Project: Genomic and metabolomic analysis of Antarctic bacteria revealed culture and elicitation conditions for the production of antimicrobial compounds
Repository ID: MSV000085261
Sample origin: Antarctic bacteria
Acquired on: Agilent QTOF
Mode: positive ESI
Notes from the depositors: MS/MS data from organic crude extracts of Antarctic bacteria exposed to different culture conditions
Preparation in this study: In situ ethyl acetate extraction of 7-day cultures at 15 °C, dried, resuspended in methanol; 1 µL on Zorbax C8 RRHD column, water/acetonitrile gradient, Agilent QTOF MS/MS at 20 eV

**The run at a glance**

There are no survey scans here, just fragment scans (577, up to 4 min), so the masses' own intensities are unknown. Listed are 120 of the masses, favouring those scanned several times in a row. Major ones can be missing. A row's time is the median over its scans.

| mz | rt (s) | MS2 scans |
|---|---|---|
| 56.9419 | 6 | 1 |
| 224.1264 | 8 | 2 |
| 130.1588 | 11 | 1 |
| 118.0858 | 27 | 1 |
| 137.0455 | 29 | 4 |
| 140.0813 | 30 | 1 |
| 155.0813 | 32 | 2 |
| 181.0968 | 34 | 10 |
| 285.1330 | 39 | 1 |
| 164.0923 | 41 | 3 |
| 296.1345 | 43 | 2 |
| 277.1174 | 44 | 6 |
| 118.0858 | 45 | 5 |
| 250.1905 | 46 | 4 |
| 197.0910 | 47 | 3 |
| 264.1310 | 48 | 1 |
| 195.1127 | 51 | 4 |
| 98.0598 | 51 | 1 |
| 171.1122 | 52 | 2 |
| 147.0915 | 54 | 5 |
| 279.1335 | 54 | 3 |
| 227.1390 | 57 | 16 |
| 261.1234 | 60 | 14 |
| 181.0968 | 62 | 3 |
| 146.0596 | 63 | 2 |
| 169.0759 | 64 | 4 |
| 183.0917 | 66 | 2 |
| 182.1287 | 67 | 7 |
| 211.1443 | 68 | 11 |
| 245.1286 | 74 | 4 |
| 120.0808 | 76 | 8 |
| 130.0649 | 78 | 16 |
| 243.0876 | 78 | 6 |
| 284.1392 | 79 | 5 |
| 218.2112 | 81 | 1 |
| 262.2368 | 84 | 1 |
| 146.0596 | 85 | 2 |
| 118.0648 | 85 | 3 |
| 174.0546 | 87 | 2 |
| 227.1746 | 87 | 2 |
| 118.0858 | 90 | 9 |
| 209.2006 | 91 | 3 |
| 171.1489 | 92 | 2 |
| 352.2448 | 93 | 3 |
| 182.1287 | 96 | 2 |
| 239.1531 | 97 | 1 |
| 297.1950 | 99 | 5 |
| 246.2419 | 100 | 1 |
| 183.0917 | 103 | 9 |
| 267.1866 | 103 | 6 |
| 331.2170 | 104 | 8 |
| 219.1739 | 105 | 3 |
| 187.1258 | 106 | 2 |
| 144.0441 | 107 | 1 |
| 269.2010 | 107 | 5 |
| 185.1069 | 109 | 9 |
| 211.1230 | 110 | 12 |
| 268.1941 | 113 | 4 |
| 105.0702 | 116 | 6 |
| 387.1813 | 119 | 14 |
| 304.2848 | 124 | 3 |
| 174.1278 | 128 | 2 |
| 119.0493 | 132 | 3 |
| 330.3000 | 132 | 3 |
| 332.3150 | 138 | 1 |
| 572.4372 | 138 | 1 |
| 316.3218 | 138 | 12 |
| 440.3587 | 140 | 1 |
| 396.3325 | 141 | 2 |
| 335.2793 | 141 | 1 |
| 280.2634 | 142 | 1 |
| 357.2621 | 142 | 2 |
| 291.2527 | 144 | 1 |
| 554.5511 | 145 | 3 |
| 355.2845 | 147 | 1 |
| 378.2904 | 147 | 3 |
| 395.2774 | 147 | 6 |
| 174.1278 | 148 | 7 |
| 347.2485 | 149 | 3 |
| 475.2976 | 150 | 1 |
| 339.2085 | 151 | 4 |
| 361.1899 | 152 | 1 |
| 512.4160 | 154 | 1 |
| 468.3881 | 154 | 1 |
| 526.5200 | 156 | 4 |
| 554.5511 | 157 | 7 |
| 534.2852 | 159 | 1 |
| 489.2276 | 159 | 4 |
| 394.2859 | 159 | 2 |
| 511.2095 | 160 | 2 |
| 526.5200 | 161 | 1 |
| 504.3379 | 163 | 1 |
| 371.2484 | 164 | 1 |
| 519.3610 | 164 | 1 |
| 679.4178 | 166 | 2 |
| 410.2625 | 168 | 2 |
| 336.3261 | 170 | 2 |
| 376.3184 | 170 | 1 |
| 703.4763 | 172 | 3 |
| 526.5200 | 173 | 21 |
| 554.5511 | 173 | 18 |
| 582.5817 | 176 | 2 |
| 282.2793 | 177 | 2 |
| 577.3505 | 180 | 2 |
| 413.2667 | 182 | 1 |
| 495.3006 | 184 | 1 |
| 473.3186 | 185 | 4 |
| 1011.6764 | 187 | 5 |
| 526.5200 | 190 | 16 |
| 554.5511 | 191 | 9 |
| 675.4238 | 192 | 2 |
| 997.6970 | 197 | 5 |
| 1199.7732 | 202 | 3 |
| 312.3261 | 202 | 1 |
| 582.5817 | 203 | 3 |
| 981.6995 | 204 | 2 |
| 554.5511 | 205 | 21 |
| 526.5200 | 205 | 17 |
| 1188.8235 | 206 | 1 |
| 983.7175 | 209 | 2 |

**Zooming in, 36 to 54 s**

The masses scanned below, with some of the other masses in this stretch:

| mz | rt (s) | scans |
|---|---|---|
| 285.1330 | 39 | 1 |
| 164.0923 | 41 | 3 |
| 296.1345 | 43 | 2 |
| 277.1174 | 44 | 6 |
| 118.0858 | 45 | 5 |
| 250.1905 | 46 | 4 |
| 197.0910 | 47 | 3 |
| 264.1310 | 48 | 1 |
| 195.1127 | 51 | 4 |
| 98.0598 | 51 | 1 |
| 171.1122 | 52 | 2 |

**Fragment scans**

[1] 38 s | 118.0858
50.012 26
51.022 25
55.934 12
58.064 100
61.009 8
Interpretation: Best ion formula, uncertain: C5H12NO2+. Estimated probability 0.56.
Peak assignments: 51.022 C4H3+; 58.064 C3H8N+ (loss of C2H4O2)

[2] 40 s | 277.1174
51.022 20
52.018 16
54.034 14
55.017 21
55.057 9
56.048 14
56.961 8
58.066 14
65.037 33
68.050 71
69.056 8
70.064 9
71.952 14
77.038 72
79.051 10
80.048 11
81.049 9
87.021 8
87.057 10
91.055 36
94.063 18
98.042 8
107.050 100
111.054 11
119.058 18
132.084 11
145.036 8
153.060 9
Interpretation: [M+H]+ of C14H16N2O4; a weak lead is cyclo(3-Hydroxy-Pro-Tyr), O=C1NC(Cc2ccc(O)cc2)C(=O)N2CC(O)CC12 or something close to it. Estimated probability 0.59.
Peak assignments: 51.022 C4H3+; 52.018 C3H2N+; 54.034 C3H4N+; 55.017 C3H3O+; 58.066 C3H8N+; 65.037 C5H5+; 68.050 C4H6N+; 70.064 C4H8N+; 77.038 C6H5+; 80.048 C5H6N+; 91.055 C7H7+; 94.063 C6H8N+; 107.050 C7H7O+; 111.054 C5H7N2O+; 119.058 C7H7N2+

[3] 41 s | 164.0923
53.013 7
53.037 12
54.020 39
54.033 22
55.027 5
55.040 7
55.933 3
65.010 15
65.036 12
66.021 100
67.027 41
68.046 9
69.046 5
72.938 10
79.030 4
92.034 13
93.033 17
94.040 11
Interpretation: C7H10N5+; most likely C7H9N5 as [M+H]+. No structure assigned. Estimated probability 0.95.
Structure candidates for C7H9N5 [M+H]+, most likely first: 6-dimethylaminopurine, CN(C)c1ncnc2nc[nH]c12: 44%; N,N-dimethylpurin-4-amine, CN(C)C12N=CN=CC1=NC=N2: 5%; not listed: 51%
Peak assignments: 53.013 C2HN2+; 53.037 C4H5+; 54.033 C3H4N+; 79.030 C4H3N2+ (loss of C3H7N3); 94.040 C4H4N3+ (loss of C3H6N2)

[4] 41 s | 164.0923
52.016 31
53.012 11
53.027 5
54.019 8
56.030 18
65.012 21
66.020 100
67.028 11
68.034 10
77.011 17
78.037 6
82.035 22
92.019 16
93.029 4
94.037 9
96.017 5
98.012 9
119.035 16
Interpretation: C7H10N5+; most likely C7H9N5 as [M+H]+. No structure assigned. This scan alone may not settle the call. Estimated probability 0.92.
Structure candidates for C7H9N5 [M+H]+, most likely first: 6-dimethylaminopurine, CN(C)c1ncnc2nc[nH]c12: 41%; N,N-dimethylpurin-4-amine, CN(C)C12N=CN=CC1=NC=N2: 4%; not listed: 55%
Peak assignments: 52.016 C3H2N+; 53.012 C2HN2+; 65.012 C3HN2+ (loss of C4H9N3); 67.028 C3H3N2+ (loss of C4H7N3); 119.035 C5H3N4+ (loss of C2H7N)

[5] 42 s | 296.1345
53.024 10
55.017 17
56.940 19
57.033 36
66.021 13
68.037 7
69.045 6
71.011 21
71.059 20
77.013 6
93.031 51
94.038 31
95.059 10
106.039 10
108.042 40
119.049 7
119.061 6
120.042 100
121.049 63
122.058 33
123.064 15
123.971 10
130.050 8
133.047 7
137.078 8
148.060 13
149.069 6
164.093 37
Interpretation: Likely N6,N6-Dimethyladenosine, CN(C)c1ncnc2c1ncn2C1OC(CO)C(O)C1O (C12H17N5O4, [M+H]+). Estimated probability 0.75.
Structure candidates for C12H17N5O4 [M+H]+, most likely first: N6,N6-Dimethyladenosine, CN(C)c1ncnc2c1ncn2C1OC(CO)C(O)C1O: 75%; not listed: 25%
Peak assignments: 55.017 C3H3O+; 57.033 C3H5O+; 69.045 C3H5N2+; 71.011 C3H3O2+; 71.059 C3H7N2+; 77.013 C4HN2+; 94.038 C4H4N3+; 95.059 C5H7N2+; 106.039 C5H4N3+; 119.049 C8H7O+; 119.061 C7H7N2+; 121.049 C4H9O4+; 130.050 C5H8NO3+; 164.093 C7H10N5+ (piece *n1cnc2c(N(C)C)ncnc21)

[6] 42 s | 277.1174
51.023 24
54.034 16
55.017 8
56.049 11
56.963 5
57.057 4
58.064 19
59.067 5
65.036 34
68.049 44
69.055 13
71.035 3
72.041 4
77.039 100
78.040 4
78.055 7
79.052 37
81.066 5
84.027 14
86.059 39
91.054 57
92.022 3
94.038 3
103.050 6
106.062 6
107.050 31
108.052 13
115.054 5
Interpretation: [M+H]+ of C14H16N2O4; a weak lead is cyclo(3-Hydroxy-Pro-Tyr), O=C1NC(Cc2ccc(O)cc2)C(=O)N2CC(O)CC12 or something close to it. Estimated probability 0.62.
Peak assignments: 51.023 C4H3+; 54.034 C3H4N+; 55.017 C3H3O+; 56.049 C3H6N+; 58.064 C3H8N+; 68.049 C4H6N+; 77.039 C6H5+; 78.055 C2H8NO2+; 79.052 C6H7+; 86.059 C4H8NO+; 91.054 C7H7+; 103.050 C3H7N2O2+; 107.050 C7H7O+; 115.054 C9H7+

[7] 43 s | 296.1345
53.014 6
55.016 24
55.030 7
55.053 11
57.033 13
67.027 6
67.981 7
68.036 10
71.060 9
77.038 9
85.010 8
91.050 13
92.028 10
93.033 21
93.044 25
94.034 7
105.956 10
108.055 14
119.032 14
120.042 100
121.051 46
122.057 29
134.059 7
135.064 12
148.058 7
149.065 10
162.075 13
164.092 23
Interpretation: Likely N6,N6-Dimethyladenosine, CN(C)c1ncnc2c1ncn2C1OC(CO)C(O)C1O (C12H17N5O4, [M+H]+). Estimated probability 0.72.
Structure candidates for C12H17N5O4 [M+H]+, most likely first: N6,N6-Dimethyladenosine, CN(C)c1ncnc2c1ncn2C1OC(CO)C(O)C1O: 72%; not listed: 28%
Peak assignments: 53.014 C2HN2+; 55.030 C2H3N2+; 55.053 C4H7+; 57.033 C3H5O+; 67.027 C3H3N2+; 71.060 C3H7N2+; 77.038 C6H5+; 91.050 C2H7N2O2+; 93.033 C6H5O+; 93.044 C5H5N2+; 108.055 C5H6N3+; 119.032 C4H7O4+; 134.059 C8H8NO+; 135.064 C5H11O4+ (piece *C1OC(CO)C(O)C1O); 162.075 C6H12NO4+

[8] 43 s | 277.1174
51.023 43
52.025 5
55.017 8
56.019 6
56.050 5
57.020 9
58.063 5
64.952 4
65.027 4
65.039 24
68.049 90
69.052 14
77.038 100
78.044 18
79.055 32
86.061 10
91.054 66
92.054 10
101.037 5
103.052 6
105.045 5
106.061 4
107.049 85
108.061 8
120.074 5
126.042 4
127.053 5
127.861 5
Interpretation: [M+H]+ of C14H16N2O4; a weak lead is cyclo(3-Hydroxy-Pro-Tyr), O=C1NC(Cc2ccc(O)cc2)C(=O)N2CC(O)CC12 or something close to it. Estimated probability 0.62.
Peak assignments: 51.023 C4H3+; 55.017 C3H3O+; 56.050 C3H6N+; 65.039 C5H5+; 68.049 C4H6N+; 77.038 C6H5+; 79.055 C6H7+; 86.061 C4H8NO+; 91.054 C7H7+; 101.037 C8H5+; 105.045 C6H5N2+; 107.049 C7H7O+; 127.053 C10H7+

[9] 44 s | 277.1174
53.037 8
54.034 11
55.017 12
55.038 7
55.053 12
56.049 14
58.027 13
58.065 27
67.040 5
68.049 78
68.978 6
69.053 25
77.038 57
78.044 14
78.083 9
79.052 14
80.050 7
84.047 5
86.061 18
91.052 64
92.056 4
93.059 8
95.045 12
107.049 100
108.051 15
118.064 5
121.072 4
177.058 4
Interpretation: [M+H]+ of C14H16N2O4; a weak lead is cyclo(3-Hydroxy-Pro-Tyr), O=C1NC(Cc2ccc(O)cc2)C(=O)N2CC(O)CC12 or something close to it. Estimated probability 0.60.
Peak assignments: 53.037 C4H5+; 54.034 C3H4N+; 55.017 C3H3O+; 55.053 C4H7+; 56.049 C3H6N+; 58.027 C2H4NO+; 58.065 C3H8N+; 68.049 C4H6N+; 77.038 C6H5+; 80.050 C5H6N+; 86.061 C4H8NO+; 107.049 C7H7O+; 118.064 C8H8N+

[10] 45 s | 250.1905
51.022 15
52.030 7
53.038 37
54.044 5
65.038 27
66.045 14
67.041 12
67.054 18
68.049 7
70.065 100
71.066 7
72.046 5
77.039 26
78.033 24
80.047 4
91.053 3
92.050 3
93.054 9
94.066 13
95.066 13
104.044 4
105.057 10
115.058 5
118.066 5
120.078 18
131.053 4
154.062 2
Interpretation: Low-mass fragments fit 94.066 C6H8N+, 77.039 C6H5+, 70.065 C4H8N+. Ranked ion formulas (unconfirmed): C14H24N3O+ 0.40.

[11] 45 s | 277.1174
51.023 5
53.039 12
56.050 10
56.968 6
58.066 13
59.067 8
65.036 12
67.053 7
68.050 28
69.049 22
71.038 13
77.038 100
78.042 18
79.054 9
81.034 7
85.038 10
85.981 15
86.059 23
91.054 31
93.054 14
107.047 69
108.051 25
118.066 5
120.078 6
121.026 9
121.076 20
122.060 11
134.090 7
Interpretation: [M+H]+ of C14H16N2O4; a weak lead is cyclo(3-Hydroxy-Pro-Tyr), O=C1NC(Cc2ccc(O)cc2)C(=O)N2CC(O)CC12 or something close to it. Estimated probability 0.59.
Peak assignments: 51.023 C4H3+; 53.039 C4H5+; 56.050 C3H6N+; 58.066 C3H8N+; 67.053 C5H7+; 68.050 C4H6N+; 77.038 C6H5+; 79.054 C6H7+; 81.034 C5H5O+; 85.038 C3H5N2O+; 86.059 C4H8NO+; 91.054 C7H7+; 93.054 C3H9O3+; 121.026 C2H5N2O4+; 121.076 C7H9N2+; 122.060 C7H8NO+

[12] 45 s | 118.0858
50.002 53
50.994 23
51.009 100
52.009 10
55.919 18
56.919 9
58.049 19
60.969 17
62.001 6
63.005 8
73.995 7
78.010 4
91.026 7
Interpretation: Best ion formula, uncertain: C5H12NO2+.

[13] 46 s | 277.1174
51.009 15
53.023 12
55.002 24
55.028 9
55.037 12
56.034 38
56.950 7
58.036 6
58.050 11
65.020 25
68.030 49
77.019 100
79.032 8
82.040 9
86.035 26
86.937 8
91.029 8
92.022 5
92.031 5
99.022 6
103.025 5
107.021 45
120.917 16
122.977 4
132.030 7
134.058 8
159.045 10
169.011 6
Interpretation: Ion formula C14H17N2O4+; adduct and structure open. This scan alone may not settle the call. Much of the strong signal is not assigned to this ion.

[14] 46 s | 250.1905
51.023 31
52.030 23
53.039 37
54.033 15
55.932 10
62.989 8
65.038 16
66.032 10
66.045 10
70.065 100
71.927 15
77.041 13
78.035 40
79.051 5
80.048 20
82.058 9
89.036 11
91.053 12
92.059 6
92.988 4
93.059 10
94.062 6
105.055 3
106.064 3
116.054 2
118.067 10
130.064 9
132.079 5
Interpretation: Low-mass fragments fit 70.065 C4H8N+, 54.033 C3H4N+, 53.039 C4H5+, 51.023 C4H3+. Ranked ion formulas (unconfirmed): C14H24N3O+ 0.47.

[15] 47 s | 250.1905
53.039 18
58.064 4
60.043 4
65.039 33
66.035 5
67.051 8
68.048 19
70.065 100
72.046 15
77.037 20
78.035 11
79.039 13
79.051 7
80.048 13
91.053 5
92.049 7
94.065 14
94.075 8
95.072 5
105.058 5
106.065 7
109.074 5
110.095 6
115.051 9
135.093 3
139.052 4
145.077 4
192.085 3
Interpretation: Low-mass fragments fit 72.046 C3H6NO+, 70.065 C4H8N+, 66.035 C4H4N+, 65.039 C5H5+, 53.039 C4H5+. Ranked ion formulas (unconfirmed): C14H24N3O+ 0.29.

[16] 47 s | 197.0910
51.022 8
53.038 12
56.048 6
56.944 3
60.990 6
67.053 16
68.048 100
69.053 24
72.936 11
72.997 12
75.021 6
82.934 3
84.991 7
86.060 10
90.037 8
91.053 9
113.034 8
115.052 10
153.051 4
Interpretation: C9H13N2O3+; most likely C9H12N2O3 as [M+H]+. No structure assigned. Estimated probability 0.71.
Peak assignments: 51.022 C4H3+; 53.038 C4H5+; 56.048 C3H6N+; 67.053 C5H7+; 68.048 C4H6N+; 84.991 C3HO3+; 86.060 C4H8NO+; 91.053 C7H7+; 113.034 C4H5N2O2+ (loss of C5H8O)

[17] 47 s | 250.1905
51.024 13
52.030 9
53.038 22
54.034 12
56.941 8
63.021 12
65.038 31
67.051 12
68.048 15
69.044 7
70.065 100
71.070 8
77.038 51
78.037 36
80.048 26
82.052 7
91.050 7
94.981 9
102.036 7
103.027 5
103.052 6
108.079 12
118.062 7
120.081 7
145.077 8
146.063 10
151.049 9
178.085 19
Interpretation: Low-mass fragments fit 70.065 C4H8N+, 69.044 C3H5N2+, 54.034 C3H4N+.

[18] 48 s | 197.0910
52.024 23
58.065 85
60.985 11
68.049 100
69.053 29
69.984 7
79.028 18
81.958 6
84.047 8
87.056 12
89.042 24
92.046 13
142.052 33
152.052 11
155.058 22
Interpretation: C9H13N2O3+; most likely C9H12N2O3 as [M+H]+. No structure assigned. Estimated probability 0.72.
Peak assignments: 58.065 C3H8N+; 68.049 C4H6N+; 79.028 C4H3N2+; 87.056 C3H7N2O+

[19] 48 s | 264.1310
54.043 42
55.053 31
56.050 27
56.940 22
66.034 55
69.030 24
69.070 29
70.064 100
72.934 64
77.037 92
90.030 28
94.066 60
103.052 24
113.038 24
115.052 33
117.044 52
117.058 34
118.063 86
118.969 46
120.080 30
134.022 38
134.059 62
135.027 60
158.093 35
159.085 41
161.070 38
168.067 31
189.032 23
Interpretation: Low-mass fragments fit 94.066 C6H8N+, 70.064 C4H8N+, 69.070 C5H9+, 66.034 C4H4N+, 56.050 C3H6N+, 55.053 C4H7+.

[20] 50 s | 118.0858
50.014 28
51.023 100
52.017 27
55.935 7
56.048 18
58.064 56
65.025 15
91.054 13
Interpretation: Best ion formula, uncertain: C5H12NO2+. Estimated probability 0.67.
Peak assignments: 51.023 C4H3+; 52.017 C3H2N+; 56.048 C3H6N+ (loss of C2H6O2); 58.064 C3H8N+ (loss of C2H4O2)

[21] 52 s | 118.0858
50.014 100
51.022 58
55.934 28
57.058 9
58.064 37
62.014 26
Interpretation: Best ion formula, uncertain: C5H12NO2+. Estimated probability 0.67. Class: Carboxylic acids and derivatives.
Peak assignments: 51.022 C4H3+; 58.064 C3H8N+ (loss of C2H4O2)

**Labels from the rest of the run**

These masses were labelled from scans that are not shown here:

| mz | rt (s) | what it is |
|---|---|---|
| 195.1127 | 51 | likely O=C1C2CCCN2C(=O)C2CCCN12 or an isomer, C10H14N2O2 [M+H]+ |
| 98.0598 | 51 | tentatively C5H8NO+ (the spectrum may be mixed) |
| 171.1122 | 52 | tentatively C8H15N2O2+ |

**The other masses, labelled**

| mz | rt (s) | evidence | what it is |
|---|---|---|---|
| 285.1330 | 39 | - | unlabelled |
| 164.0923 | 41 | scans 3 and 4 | probably C7H9N5 [M+H]+ |
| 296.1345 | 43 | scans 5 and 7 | likely N6,N6-Dimethyladenosine, C12H17N5O4 [M+H]+ |
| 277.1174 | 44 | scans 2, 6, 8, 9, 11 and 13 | tentatively cyclo(3-Hydroxy-Pro-Tyr) or an isomer, C14H16N2O4 [M+H]+ |
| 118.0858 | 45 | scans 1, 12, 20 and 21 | tentatively C5H12NO2+ |
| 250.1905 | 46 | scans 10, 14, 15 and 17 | unlabelled |
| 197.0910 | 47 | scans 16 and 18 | probably C9H12N2O3 [M+H]+ |
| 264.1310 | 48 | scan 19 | unlabelled |